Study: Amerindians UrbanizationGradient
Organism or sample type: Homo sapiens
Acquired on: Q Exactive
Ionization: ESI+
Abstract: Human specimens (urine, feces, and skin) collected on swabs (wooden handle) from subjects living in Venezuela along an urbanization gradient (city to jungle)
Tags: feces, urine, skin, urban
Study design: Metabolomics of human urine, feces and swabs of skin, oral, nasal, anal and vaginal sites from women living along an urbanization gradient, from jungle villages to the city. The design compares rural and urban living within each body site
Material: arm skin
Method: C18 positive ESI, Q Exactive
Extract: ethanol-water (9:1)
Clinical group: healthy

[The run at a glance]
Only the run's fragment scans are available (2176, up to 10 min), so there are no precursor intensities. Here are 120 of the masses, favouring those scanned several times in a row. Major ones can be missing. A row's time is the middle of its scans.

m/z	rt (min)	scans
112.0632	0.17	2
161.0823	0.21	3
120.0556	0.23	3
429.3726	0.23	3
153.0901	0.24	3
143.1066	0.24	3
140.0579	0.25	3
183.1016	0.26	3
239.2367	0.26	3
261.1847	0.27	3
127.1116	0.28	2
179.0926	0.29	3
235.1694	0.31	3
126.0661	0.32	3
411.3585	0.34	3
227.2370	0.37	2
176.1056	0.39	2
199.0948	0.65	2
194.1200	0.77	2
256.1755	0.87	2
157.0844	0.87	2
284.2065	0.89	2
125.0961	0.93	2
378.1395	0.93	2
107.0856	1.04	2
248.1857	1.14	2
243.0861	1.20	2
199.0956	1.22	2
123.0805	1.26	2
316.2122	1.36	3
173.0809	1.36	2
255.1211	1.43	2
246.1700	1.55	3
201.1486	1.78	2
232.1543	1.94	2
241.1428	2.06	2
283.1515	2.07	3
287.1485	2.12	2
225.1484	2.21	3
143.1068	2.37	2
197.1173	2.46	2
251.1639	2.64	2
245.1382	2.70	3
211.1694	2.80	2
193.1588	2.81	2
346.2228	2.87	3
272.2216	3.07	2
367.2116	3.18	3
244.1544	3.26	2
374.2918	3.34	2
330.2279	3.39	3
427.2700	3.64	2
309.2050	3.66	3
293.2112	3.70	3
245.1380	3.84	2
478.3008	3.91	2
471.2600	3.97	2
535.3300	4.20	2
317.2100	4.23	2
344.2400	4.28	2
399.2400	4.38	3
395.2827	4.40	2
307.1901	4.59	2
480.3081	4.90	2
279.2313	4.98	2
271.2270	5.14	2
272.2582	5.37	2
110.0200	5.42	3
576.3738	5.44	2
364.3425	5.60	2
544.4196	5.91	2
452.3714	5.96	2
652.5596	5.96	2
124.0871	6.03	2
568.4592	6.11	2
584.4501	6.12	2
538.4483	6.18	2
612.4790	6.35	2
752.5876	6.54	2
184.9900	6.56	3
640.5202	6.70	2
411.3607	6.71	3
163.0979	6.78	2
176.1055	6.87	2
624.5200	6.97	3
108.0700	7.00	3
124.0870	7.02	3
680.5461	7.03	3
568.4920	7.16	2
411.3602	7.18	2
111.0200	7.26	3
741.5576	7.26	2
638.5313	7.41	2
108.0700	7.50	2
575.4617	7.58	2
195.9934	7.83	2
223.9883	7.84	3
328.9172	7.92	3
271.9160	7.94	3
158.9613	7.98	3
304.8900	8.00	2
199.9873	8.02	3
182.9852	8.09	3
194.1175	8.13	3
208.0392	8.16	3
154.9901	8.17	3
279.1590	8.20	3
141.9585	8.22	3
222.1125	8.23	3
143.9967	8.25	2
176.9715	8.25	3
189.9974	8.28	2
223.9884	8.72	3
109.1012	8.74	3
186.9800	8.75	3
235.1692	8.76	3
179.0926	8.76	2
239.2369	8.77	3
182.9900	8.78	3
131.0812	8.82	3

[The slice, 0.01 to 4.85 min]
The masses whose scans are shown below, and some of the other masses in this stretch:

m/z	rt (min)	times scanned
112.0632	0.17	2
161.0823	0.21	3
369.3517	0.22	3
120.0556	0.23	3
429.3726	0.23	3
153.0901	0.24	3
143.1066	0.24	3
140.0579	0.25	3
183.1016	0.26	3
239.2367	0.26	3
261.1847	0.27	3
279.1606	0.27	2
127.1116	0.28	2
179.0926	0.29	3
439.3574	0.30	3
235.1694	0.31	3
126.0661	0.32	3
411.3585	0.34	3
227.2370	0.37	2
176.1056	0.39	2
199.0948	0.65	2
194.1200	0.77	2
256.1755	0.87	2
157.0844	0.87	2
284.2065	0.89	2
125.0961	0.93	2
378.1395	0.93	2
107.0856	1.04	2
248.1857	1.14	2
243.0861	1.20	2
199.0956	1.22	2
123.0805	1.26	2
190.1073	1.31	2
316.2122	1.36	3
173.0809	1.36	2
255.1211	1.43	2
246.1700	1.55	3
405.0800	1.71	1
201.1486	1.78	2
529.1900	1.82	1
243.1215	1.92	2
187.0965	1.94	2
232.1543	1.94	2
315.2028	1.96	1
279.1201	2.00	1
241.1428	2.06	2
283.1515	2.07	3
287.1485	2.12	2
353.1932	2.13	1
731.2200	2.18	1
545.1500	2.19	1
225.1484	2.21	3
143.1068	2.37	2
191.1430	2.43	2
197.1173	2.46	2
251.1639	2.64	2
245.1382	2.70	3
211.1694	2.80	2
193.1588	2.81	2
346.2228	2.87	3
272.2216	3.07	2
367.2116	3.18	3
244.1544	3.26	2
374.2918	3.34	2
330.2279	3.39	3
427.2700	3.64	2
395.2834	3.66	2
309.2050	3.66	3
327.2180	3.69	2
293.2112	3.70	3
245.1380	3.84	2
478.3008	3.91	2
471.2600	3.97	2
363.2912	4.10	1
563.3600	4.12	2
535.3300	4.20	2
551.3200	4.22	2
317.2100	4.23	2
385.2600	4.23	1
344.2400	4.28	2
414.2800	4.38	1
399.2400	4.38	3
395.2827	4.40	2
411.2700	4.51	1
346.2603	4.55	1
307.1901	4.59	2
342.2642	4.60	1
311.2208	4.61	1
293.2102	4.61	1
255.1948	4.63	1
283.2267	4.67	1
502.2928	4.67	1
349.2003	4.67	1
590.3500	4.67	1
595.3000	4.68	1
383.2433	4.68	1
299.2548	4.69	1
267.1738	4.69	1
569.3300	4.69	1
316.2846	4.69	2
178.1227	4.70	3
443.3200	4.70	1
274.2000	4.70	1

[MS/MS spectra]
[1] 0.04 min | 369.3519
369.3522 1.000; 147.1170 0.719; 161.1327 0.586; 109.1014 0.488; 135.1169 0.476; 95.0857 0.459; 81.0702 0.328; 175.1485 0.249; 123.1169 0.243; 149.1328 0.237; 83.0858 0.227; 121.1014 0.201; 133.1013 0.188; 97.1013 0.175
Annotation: The ion is C27H45+. Estimated probability 1.00. Class: Steroids and steroid derivatives.
Assigned peaks:
m/z 81.0702 C6H9+
m/z 83.0858 C6H11+
m/z 95.0857 C7H11+
m/z 97.1013 C7H13+
m/z 109.1014 C8H13+
m/z 123.1169 C9H15+
m/z 135.1169 C10H15+
m/z 147.1170 C11H15+
m/z 149.1328 C11H17+
m/z 161.1327 C12H17+
m/z 175.1485 C13H19+
m/z 369.3522 precursor

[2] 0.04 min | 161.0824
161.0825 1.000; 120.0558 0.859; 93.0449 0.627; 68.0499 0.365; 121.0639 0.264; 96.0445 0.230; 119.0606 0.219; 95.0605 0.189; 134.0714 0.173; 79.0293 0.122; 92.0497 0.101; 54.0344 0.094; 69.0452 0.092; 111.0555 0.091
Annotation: The ion is C8H9N4+. Estimated probability 1.00.
Assigned peaks:
m/z 54.0344 C3H4N+
m/z 68.0499 C4H6N+
m/z 69.0452 C3H5N2+
m/z 79.0293 C4H3N2+
m/z 92.0497 C6H6N+
m/z 93.0449 C5H5N2+
m/z 95.0605 C5H7N2+
m/z 119.0606 C7H7N2+
m/z 120.0558 C6H6N3+
m/z 121.0639 C6H7N3+•
m/z 134.0714 C7H8N3+
m/z 161.0825 precursor

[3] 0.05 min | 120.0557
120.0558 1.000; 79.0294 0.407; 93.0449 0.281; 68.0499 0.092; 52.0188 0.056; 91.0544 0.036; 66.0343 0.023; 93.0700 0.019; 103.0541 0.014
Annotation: The ion is C6H6N3+. Estimated probability 1.00.
Assigned peaks:
m/z 52.0188 C3H2N+
m/z 66.0343 C4H4N+
m/z 79.0294 C4H3N2+
m/z 93.0449 C5H5N2+
m/z 120.0558 precursor

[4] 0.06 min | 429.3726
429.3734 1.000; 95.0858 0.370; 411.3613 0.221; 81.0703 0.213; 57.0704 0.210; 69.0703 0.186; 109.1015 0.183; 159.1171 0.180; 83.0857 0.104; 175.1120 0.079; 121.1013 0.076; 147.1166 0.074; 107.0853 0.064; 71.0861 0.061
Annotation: The ion is C29H49O2+. Estimated probability 1.00. Class: Steroids and steroid derivatives.
Assigned peaks:
m/z 57.0704 C4H9+
m/z 69.0703 C5H9+
m/z 71.0861 C5H11+
m/z 81.0703 C6H9+
m/z 83.0857 C6H11+
m/z 95.0858 C7H11+
m/z 107.0853 C8H11+
m/z 109.1015 C8H13+
m/z 147.1166 C11H15+
m/z 159.1171 C12H15+
m/z 175.1120 C12H15O+
m/z 411.3613 C29H47O+
m/z 429.3734 precursor

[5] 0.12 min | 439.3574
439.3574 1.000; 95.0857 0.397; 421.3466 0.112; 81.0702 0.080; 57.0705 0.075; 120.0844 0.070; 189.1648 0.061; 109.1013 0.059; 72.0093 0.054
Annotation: The ion is C30H47O2+. Estimated probability 1.00.
Assigned peaks:
m/z 57.0705 C4H9+
m/z 81.0702 C6H9+
m/z 95.0857 C7H11+
m/z 109.1013 C8H13+
m/z 189.1648 C14H21+
m/z 421.3466 C30H45O+
m/z 439.3574 precursor

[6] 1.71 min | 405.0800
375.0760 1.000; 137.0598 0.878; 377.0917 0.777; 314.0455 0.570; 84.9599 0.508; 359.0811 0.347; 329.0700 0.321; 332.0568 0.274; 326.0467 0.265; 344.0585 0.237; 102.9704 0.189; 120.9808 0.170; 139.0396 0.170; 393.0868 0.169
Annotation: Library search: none. Formula: undetermined. Small ions: 139.0396 C7H7O3+.

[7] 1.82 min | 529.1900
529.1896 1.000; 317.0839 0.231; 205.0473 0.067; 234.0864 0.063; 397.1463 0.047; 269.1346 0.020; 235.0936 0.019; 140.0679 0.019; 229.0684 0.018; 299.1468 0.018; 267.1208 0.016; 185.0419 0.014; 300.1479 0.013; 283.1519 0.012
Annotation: Likely formula C22H34O13 ([M+Na]+, ion C22H34NaO13+). Estimated probability 0.92.
Assigned peaks:
m/z 185.0419 C6H10NaO5+
m/z 205.0473 C9H10NaO4+
m/z 229.0684 C8H14NaO6+
m/z 234.0864 C11H15NaO4+•
m/z 235.0936 C11H16NaO4+
m/z 267.1208 C12H20NaO5+
m/z 283.1519 C13H24NaO5+
m/z 299.1468 C13H24NaO6+
m/z 317.0839 C11H18NaO9+
m/z 397.1463 C17H26NaO9+
m/z 529.1896 precursor

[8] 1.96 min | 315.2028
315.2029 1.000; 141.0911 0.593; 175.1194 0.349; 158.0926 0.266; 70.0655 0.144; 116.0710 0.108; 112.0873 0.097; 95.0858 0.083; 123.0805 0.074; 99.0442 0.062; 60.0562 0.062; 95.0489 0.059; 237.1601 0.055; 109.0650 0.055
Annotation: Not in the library, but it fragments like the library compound (CCCC=CC(=O)NC(CCCNC(=N)N)C(=O)O) offset by +44.0262 = +C2H4O. 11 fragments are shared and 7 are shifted. Likely C14H26N4O4, observed as [M+H]+. Treat the relationship as a lead only.
Assigned peaks:
m/z 70.0655 C4H8N+
m/z 112.0873 C5H10N3+
m/z 116.0710 C5H10NO2+
m/z 141.0911 C8H13O2+
m/z 158.0926 C6H12N3O2+
m/z 175.1194 C6H15N4O2+
m/z 237.1601 C13H21N2O2+
m/z 315.2029 precursor

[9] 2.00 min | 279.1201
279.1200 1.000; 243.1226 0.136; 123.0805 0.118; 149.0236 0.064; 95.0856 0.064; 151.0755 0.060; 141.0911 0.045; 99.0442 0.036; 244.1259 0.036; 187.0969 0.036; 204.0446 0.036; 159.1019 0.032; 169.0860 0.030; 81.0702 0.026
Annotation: Likely formula C13H20O5 ([M+Na]+, ion C13H20NaO5+). Estimated probability 0.91.
Assigned peaks:
m/z 81.0702 C6H9+
m/z 95.0856 C7H11+
m/z 99.0442 C5H7O2+
m/z 141.0911 C8H13O2+
m/z 149.0236 C8H5O3+
m/z 151.0755 C9H11O2+
m/z 159.1019 C8H15O3+
m/z 169.0860 C9H13O3+
m/z 187.0969 C9H15O4+
m/z 243.1226 C12H19O5+
m/z 279.1200 precursor

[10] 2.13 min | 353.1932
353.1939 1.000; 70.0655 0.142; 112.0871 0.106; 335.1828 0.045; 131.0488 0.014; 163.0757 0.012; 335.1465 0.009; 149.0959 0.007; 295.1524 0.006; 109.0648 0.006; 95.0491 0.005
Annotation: C15H25N6O4+ fits the precursor's mass; [M+H]+ of C15H24N6O4. Structure not assigned.
Assigned peaks:
m/z 70.0655 C4H8N+
m/z 112.0871 C5H10N3+
m/z 131.0488 C9H7O+
m/z 149.0959 C10H13O+
m/z 163.0757 C10H11O2+
m/z 295.1524 C12H19N6O3+
m/z 335.1828 C15H23N6O3+
m/z 353.1939 precursor

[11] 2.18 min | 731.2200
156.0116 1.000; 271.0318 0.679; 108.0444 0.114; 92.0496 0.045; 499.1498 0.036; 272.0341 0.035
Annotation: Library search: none. Candidate ion formulas, none certain: C26H44N4O16PS+ 0.89. The first would be C26H43N4O16PS as [M+H]+. If C26H44N4O16PS+: assigned product ions: 156.0116 C6H6NO2S+, 108.0444 C6H6NO+, 92.0496 C6H6N+.

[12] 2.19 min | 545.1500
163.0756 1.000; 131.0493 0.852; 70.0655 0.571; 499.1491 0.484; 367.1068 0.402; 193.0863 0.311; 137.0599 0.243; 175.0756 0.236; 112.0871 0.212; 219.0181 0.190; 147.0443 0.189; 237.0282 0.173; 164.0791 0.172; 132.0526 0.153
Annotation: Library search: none. Formula: undetermined. Small ions: 112.0871 C5H10N3+, 70.0655 C4H8N+.

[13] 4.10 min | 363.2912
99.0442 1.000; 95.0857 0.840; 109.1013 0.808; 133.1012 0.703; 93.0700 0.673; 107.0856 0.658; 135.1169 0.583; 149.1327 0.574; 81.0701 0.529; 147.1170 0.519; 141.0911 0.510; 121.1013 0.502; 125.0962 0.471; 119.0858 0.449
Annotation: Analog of 14-(hydroxymethyl)-5,9-dimethyltetracyclo[11.2.1.0,.0,]hexadecan-5-ol (CC1(O)CCCC2(C)C1CCC13CC(CO)C(CCC12)C3); mass difference +70.0419, +C4H6O. 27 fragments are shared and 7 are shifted. So [M+H]+ of C23H38O3. Treat the relationship as a lead only.
Assigned peaks:
m/z 81.0701 C6H9+
m/z 93.0700 C7H9+
m/z 95.0857 C7H11+
m/z 107.0856 C8H11+
m/z 109.1013 C8H13+
m/z 119.0858 C9H11+
m/z 135.1169 C10H15+
m/z 141.0911 C8H13O2+
m/z 147.1170 C11H15+

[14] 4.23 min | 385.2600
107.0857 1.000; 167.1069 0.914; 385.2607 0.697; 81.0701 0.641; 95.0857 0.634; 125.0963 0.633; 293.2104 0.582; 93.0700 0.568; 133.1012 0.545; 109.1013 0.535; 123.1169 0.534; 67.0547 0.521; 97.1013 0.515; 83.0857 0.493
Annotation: Ion formula probably C21H37O6+. Estimated probability 0.56.
Assigned peaks:
m/z 67.0547 C5H7+
m/z 81.0701 C6H9+
m/z 83.0857 C6H11+
m/z 93.0700 C7H9+
m/z 95.0857 C7H11+
m/z 97.1013 C7H13+
m/z 107.0857 C8H11+
m/z 109.1013 C8H13+
m/z 123.1169 C9H15+
m/z 167.1069 C10H15O2+
m/z 293.2104 C18H29O3+
m/z 385.2607 precursor

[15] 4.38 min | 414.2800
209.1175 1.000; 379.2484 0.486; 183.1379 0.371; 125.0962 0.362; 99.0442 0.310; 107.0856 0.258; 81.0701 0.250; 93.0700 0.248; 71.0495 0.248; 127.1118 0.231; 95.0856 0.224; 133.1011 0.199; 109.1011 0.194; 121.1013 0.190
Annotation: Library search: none. Formula: undetermined. Small ions: 127.1118 C8H15O+, 109.1011 C8H13+, 107.0856 C8H11+, 99.0442 C5H7O2+, 95.0856 C7H11+, 93.0700 C7H9+, 81.0701 C6H9+, 71.0495 C4H7O+.

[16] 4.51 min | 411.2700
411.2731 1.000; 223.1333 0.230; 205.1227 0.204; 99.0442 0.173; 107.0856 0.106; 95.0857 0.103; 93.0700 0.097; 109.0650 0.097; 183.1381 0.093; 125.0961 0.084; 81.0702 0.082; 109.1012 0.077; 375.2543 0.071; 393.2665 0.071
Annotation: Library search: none. Candidate ion formulas, none certain: C18H39N2O8+ 0.11. Small ions: 109.1012 C8H13+, 109.0650 C7H9O+, 107.0856 C8H11+, 99.0442 C5H7O2+, 95.0857 C7H11+, 93.0700 C7H9+, 81.0702 C6H9+.

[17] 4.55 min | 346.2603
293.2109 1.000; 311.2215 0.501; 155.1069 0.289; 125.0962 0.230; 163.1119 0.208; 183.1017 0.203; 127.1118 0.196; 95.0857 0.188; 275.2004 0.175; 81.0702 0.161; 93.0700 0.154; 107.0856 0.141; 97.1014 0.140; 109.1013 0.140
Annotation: Likely formula C18H32O5 ([M+NH4]+, ion C18H36NO5+). Estimated probability 0.93. Class: Fatty Acyls.
Assigned peaks:
m/z 81.0702 C6H9+
m/z 93.0700 C7H9+
m/z 95.0857 C7H11+
m/z 97.1014 C7H13+
m/z 107.0856 C8H11+
m/z 109.1013 C8H13+
m/z 127.1118 C8H15O+
m/z 155.1069 C9H15O2+
m/z 163.1119 C11H15O+
m/z 183.1017 C10H15O3+
m/z 275.2004 C18H27O2+
m/z 293.2109 C18H29O3+
m/z 311.2215 C18H31O4+

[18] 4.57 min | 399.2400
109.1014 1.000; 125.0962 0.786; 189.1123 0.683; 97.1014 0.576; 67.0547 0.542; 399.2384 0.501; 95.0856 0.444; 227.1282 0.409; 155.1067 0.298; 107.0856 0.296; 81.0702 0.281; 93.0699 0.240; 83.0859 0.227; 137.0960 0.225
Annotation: The ion is C21H35O7+. Estimated probability 0.94.
Assigned peaks:
m/z 67.0547 C5H7+
m/z 81.0702 C6H9+
m/z 83.0859 C6H11+
m/z 93.0699 C7H9+
m/z 95.0856 C7H11+
m/z 97.1014 C7H13+
m/z 107.0856 C8H11+
m/z 109.1014 C8H13+
m/z 137.0960 C9H13O+
m/z 155.1067 C9H15O2+
m/z 189.1123 C9H17O4+
m/z 227.1282 C12H19O4+
m/z 399.2384 precursor

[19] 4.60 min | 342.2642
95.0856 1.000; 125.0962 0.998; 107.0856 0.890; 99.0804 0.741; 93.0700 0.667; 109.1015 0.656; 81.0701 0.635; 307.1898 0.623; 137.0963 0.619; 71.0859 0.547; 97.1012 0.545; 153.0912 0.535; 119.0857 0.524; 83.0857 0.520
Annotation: Likely formula C19H32O4 ([M+NH4]+, ion C19H36NO4+). Estimated probability 0.82.
Assigned peaks:
m/z 71.0859 C5H11+
m/z 81.0701 C6H9+
m/z 83.0857 C6H11+
m/z 93.0700 C7H9+
m/z 95.0856 C7H11+
m/z 97.1012 C7H13+
m/z 99.0804 C6H11O+
m/z 107.0856 C8H11+
m/z 109.1015 C8H13+
m/z 119.0857 C9H11+
m/z 137.0963 C9H13O+
m/z 153.0912 C9H13O2+

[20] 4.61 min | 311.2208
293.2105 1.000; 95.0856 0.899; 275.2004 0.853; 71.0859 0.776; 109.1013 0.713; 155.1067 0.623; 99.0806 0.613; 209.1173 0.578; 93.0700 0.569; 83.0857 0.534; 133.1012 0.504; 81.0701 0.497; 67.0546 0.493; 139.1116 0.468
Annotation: The ion is C18H31O4+. Estimated probability 1.00.
Assigned peaks:
m/z 67.0546 C5H7+
m/z 71.0859 C5H11+
m/z 81.0701 C6H9+
m/z 83.0857 C6H11+
m/z 93.0700 C7H9+
m/z 95.0856 C7H11+
m/z 99.0806 C6H11O+
m/z 109.1013 C8H13+
m/z 139.1116 C9H15O+
m/z 155.1067 C9H15O2+
m/z 209.1173 C12H17O3+
m/z 275.2004 C18H27O2+
m/z 293.2105 C18H29O3+

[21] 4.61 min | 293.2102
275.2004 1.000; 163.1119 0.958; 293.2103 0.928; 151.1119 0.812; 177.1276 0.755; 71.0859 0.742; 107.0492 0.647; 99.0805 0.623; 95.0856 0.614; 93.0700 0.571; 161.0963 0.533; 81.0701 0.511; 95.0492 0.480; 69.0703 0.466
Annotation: The ion is C18H29O3+. Estimated probability 1.00.
Assigned peaks:
m/z 69.0703 C5H9+
m/z 71.0859 C5H11+
m/z 81.0701 C6H9+
m/z 93.0700 C7H9+
m/z 95.0492 C6H7O+
m/z 95.0856 C7H11+
m/z 99.0805 C6H11O+
m/z 107.0492 C7H7O+
m/z 151.1119 C10H15O+
m/z 161.0963 C11H13O+
m/z 163.1119 C11H15O+
m/z 177.1276 C12H17O+
m/z 275.2004 C18H27O2+
m/z 293.2103 precursor

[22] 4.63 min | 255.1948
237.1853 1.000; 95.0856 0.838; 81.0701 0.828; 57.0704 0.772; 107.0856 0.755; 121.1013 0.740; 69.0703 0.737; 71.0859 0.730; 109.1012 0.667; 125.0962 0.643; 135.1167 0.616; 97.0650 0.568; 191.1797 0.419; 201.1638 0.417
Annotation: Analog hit: 8-hydroxy-8-(3-octyloxiran-2-yl)octanoic acid | CCCCCCCCC1OC1C(O)CCCCCCC(=O)O | [M+H-H2O]+ | delta -42.0470 | -C3H6. (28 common, 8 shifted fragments) Ion formula C15H27O3+. The link is tentative.
Assigned peaks:
m/z 57.0704 C4H9+
m/z 69.0703 C5H9+
m/z 71.0859 C5H11+
m/z 81.0701 C6H9+
m/z 95.0856 C7H11+
m/z 97.0650 C6H9O+
m/z 107.0856 C8H11+
m/z 109.1012 C8H13+
m/z 135.1167 C10H15+
m/z 191.1797 C14H23+
m/z 201.1638 C15H21+
m/z 237.1853 C15H25O2+

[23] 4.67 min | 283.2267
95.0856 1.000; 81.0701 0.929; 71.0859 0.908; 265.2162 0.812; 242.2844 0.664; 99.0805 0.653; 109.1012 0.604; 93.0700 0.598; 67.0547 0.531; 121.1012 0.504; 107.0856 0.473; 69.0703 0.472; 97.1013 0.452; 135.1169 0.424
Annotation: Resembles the [M+H]+ spectrum of FA 18:3;O (m/z 295.2268); the precursor differs by -C. 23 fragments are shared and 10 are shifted. That gives C17H30O3 ([M+H]+). The link is tentative.
Assigned peaks:
m/z 67.0547 C5H7+
m/z 69.0703 C5H9+
m/z 71.0859 C5H11+
m/z 81.0701 C6H9+
m/z 93.0700 C7H9+
m/z 95.0856 C7H11+
m/z 97.1013 C7H13+
m/z 99.0805 C6H11O+
m/z 107.0856 C8H11+
m/z 109.1012 C8H13+
m/z 135.1169 C10H15+
m/z 265.2162 C17H29O2+

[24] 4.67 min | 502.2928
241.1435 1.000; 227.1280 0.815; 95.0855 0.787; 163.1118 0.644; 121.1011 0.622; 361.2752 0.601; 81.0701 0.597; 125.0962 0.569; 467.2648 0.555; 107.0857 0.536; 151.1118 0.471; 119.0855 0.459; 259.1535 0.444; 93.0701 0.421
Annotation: Ion formula probably C23H46NNaO7P+. Another ion of the same compound would help confirm this. Estimated probability 0.68.
Assigned peaks:
m/z 81.0701 C6H9+
m/z 93.0701 C7H9+
m/z 95.0855 C7H11+
m/z 107.0857 C8H11+
m/z 119.0855 C9H11+
m/z 151.1118 C10H15O+
m/z 163.1118 C11H15O+
m/z 227.1280 C12H19O4+
m/z 241.1435 C13H21O4+

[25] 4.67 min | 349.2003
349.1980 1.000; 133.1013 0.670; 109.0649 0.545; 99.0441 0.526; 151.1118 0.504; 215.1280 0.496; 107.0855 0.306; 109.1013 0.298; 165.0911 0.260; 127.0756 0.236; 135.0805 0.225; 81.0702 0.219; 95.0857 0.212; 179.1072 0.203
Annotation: Ion formula probably C18H30NaO5+. Estimated probability 0.61.
Assigned peaks:
m/z 81.0702 C6H9+
m/z 95.0857 C7H11+
m/z 99.0441 C5H7O2+
m/z 107.0855 C8H11+
m/z 109.0649 C7H9O+
m/z 109.1013 C8H13+
m/z 127.0756 C7H11O2+
m/z 135.0805 C9H11O+
m/z 151.1118 C10H15O+
m/z 165.0911 C10H13O2+
m/z 179.1072 C11H15O2+
m/z 215.1280 C11H19O4+
m/z 349.1980 precursor

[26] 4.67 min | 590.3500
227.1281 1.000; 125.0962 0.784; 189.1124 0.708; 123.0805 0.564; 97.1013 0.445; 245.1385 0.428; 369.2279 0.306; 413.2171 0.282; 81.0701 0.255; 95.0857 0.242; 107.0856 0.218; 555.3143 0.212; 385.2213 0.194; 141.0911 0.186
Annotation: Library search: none. Formula: undetermined. Losses from the precursor: H2O + NH3 to 555.3143. Small ions: 141.0911 C8H13O2+, 107.0856 C8H11+, 97.1013 C7H13+, 95.0857 C7H11+, 81.0701 C6H9+.

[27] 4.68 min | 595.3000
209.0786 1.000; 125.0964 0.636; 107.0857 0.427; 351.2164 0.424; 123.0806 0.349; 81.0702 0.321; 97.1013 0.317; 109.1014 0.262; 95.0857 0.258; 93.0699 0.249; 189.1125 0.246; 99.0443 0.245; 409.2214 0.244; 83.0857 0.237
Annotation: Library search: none. Formula: undetermined. Small ions: 109.1014 C8H13+, 107.0857 C8H11+, 99.0443 C5H7O2+, 97.1013 C7H13+, 95.0857 C7H11+, 93.0699 C7H9+, 83.0857 C6H11+, 81.0702 C6H9+.

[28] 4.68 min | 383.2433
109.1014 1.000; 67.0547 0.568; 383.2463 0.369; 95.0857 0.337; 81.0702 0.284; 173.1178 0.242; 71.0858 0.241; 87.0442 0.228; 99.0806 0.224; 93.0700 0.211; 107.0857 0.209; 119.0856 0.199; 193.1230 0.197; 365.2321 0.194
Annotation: Ion formula probably C21H35O6+. Estimated probability 0.76.
Assigned peaks:
m/z 67.0547 C5H7+
m/z 71.0858 C5H11+
m/z 81.0702 C6H9+
m/z 87.0442 C4H7O2+
m/z 93.0700 C7H9+
m/z 95.0857 C7H11+
m/z 99.0806 C6H11O+
m/z 107.0857 C8H11+
m/z 109.1014 C8H13+
m/z 119.0856 C9H11+
m/z 173.1178 C9H17O3+
m/z 193.1230 C12H17O2+
m/z 365.2321 C21H33O5+
m/z 383.2463 precursor

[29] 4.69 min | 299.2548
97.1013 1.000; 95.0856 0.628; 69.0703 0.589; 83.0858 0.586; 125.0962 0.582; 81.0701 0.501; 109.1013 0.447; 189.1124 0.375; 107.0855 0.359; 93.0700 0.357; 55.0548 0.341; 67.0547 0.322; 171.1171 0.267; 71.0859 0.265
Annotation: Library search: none. Formula: undetermined. Small ions: 97.1013 C7H13+, 95.0856 C7H11+, 93.0700 C7H9+, 83.0858 C6H11+, 81.0701 C6H9+, 71.0859 C5H11+, 69.0703 C5H9+, 67.0547 C5H7+, 55.0548 C4H7+.

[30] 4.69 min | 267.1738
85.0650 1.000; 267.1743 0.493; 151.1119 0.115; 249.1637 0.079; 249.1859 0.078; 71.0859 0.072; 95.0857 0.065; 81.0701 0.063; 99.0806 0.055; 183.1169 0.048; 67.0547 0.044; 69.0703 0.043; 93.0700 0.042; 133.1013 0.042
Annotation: Ion formula probably C19H23O+. Estimated probability 0.75.
Assigned peaks:
m/z 67.0547 C5H7+
m/z 69.0703 C5H9+
m/z 71.0859 C5H11+
m/z 81.0701 C6H9+
m/z 85.0650 C5H9O+
m/z 93.0700 C7H9+
m/z 95.0857 C7H11+
m/z 99.0806 C6H11O+
m/z 151.1119 C10H15O+
m/z 183.1169 C14H15+
m/z 249.1637 C19H21+
m/z 267.1743 precursor

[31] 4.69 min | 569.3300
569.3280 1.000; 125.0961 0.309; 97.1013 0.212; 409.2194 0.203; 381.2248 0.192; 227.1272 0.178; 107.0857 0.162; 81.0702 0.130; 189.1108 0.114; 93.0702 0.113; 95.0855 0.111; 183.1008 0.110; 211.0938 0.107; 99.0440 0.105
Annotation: Ion formula probably C28H50NaO10+.
Assigned peaks:
m/z 81.0702 C6H9+
m/z 93.0702 C7H9+
m/z 95.0855 C7H11+
m/z 97.1013 C7H13+
m/z 99.0440 C5H7O2+
m/z 107.0857 C8H11+
m/z 211.0938 C9H16NaO4+
m/z 227.1272 C12H19O4+
m/z 381.2248 C19H34NaO6+
m/z 409.2194 C20H34NaO7+
m/z 569.3280 precursor

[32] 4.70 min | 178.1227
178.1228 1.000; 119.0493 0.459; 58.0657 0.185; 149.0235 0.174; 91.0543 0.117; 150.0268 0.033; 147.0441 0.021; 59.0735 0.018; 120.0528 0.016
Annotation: Likely formula C11H16NO ([M]+, ion C11H16NO+). Estimated probability 0.90.
Assigned peaks:
m/z 58.0657 C3H8N+
m/z 91.0543 C7H7+
m/z 119.0493 C8H7O+
m/z 178.1228 precursor

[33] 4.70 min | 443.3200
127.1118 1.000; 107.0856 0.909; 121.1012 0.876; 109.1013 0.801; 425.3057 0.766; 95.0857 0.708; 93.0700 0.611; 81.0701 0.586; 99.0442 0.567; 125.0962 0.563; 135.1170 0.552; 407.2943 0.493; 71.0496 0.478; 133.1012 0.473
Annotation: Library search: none. Candidate ion formulas, none certain: C25H47O4S+ 0.16. Small ions: 135.1170 C10H15+, 127.1118 C8H15O+, 109.1013 C8H13+, 107.0856 C8H11+, 99.0442 C5H7O2+, 95.0857 C7H11+, 93.0700 C7H9+, 81.0701 C6H9+, 71.0496 C4H7O+.

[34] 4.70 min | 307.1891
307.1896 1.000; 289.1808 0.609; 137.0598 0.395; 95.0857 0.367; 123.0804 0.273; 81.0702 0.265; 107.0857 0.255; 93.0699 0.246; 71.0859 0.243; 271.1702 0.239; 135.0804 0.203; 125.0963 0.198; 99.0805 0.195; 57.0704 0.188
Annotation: Ion formula probably C18H27O4+. A better scan would help confirm this. Estimated probability 0.72.
Assigned peaks:
m/z 57.0704 C4H9+
m/z 71.0859 C5H11+
m/z 81.0702 C6H9+
m/z 93.0699 C7H9+
m/z 95.0857 C7H11+
m/z 99.0805 C6H11O+
m/z 107.0857 C8H11+
m/z 135.0804 C9H11O+
m/z 137.0598 C8H9O2+
m/z 271.1702 C18H23O2+
m/z 289.1808 C18H25O3+
m/z 307.1896 precursor

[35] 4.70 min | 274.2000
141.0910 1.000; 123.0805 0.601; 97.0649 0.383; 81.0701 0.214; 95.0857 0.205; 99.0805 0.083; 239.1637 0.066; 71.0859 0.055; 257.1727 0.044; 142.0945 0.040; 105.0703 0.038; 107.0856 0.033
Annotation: Likely formula C14H24O4 ([M+NH4]+, ion C14H28NO4+). Estimated probability 0.99.
Assigned peaks:
m/z 71.0859 C5H11+
m/z 81.0701 C6H9+
m/z 95.0857 C7H11+
m/z 97.0649 C6H9O+
m/z 99.0805 C6H11O+
m/z 141.0910 C8H13O2+
m/z 239.1637 C14H23O3+

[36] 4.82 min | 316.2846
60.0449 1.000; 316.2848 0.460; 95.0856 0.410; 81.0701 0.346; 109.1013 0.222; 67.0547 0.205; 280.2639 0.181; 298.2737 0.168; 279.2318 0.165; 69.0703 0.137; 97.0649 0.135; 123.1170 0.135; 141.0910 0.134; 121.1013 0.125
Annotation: The ion is C18H38NO3+. Estimated probability 0.99.
Assigned peaks:
m/z 60.0449 C2H6NO+
m/z 67.0547 C5H7+
m/z 69.0703 C5H9+
m/z 81.0701 C6H9+
m/z 95.0856 C7H11+
m/z 97.0649 C6H9O+
m/z 109.1013 C8H13+
m/z 123.1170 C9H15+
m/z 141.0910 C8H13O2+
m/z 280.2639 C18H34NO+
m/z 298.2737 C18H36NO2+
m/z 316.2848 precursor

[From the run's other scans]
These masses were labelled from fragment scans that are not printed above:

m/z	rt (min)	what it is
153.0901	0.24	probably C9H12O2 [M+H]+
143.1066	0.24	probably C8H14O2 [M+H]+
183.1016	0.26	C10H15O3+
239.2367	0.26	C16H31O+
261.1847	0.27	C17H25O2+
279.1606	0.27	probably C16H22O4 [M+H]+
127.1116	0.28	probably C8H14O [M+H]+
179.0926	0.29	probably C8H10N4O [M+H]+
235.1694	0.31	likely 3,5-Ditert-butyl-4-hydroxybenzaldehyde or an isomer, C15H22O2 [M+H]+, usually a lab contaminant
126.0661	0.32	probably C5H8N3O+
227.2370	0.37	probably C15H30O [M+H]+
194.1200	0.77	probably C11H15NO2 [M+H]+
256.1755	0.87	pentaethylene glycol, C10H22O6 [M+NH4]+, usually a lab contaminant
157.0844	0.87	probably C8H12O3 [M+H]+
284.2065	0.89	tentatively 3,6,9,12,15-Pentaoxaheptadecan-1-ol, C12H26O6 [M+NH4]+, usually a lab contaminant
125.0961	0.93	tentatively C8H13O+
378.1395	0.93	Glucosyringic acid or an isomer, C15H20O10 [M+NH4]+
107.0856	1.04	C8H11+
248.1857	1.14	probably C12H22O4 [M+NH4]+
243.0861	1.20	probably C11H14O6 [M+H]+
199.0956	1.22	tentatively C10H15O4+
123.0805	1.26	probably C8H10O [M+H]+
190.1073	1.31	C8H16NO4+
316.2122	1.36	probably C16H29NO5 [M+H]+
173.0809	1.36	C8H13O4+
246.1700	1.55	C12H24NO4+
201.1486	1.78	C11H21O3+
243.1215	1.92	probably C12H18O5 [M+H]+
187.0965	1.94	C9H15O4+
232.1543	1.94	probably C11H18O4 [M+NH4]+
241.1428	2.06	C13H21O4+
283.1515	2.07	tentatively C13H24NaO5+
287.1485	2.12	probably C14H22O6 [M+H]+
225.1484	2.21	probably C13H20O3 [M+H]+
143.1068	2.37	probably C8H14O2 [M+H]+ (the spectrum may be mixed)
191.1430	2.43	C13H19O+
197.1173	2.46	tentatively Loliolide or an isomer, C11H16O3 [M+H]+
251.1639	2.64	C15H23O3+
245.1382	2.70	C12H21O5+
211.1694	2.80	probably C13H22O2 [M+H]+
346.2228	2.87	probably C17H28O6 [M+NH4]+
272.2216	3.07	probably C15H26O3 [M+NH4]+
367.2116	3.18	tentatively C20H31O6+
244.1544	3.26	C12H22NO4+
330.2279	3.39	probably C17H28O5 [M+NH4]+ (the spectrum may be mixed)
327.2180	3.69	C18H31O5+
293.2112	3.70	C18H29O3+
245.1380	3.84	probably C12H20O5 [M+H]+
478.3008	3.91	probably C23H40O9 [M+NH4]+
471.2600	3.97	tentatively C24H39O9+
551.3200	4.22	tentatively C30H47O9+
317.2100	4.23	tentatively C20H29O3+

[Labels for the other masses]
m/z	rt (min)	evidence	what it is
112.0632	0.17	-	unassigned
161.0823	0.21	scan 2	C8H9N4+
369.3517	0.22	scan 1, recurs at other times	C27H45+ (perhaps background, or a peak's tail)
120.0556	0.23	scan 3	C6H6N3+
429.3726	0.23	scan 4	C29H49O2+
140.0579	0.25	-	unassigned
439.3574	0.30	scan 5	C30H47O2+
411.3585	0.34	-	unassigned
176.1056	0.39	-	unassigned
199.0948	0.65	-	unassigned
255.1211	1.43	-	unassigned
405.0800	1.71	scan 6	unassigned
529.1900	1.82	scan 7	probably C22H34O13 [M+Na]+
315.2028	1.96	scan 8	probably C14H26N4O4 [M+H]+
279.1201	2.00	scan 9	probably C13H20O5 [M+Na]+
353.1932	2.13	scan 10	probably C15H24N6O4 [M+H]+
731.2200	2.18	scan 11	unassigned
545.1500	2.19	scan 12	unassigned
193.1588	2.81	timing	probably [M+H-H2O]+ of the molecule that gives 211.1694 (C13H22O2)
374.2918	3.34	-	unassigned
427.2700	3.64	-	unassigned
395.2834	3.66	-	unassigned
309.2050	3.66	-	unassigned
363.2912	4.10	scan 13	probably C23H38O3 [M+H]+
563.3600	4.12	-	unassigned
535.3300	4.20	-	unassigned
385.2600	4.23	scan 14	tentatively C21H37O6+
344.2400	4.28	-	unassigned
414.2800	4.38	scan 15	unassigned
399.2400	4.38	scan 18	C21H35O7+
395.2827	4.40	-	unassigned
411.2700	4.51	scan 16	unassigned
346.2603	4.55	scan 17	probably C18H32O5 [M+NH4]+
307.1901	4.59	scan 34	tentatively C18H27O4+
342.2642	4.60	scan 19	probably C19H32O4 [M+NH4]+
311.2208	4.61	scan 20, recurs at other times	C18H31O4+ (perhaps background, or a peak's tail)
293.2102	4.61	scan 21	C18H29O3+
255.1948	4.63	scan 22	C15H27O3+
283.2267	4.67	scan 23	probably C17H30O3 [M+H]+
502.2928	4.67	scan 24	tentatively C23H46NNaO7P+
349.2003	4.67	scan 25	tentatively C18H30NaO5+
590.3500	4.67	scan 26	unassigned
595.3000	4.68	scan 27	unassigned
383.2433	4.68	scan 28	tentatively C21H35O6+
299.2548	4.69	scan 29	unassigned
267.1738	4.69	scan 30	tentatively C19H23O+
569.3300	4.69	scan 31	tentatively C28H50NaO10+
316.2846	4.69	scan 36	C18H38NO3+
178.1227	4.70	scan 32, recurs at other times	probably C11H16NO [M]+ (perhaps background, or a peak's tail)
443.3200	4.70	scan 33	unassigned
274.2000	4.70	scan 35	probably C14H24O4 [M+NH4]+

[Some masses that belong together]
- At 2.80 min, 2 masses probably come from one molecule, C13H22O2: 211.1694 [M+H]+ and 193.1588 [M+H-H2O]+.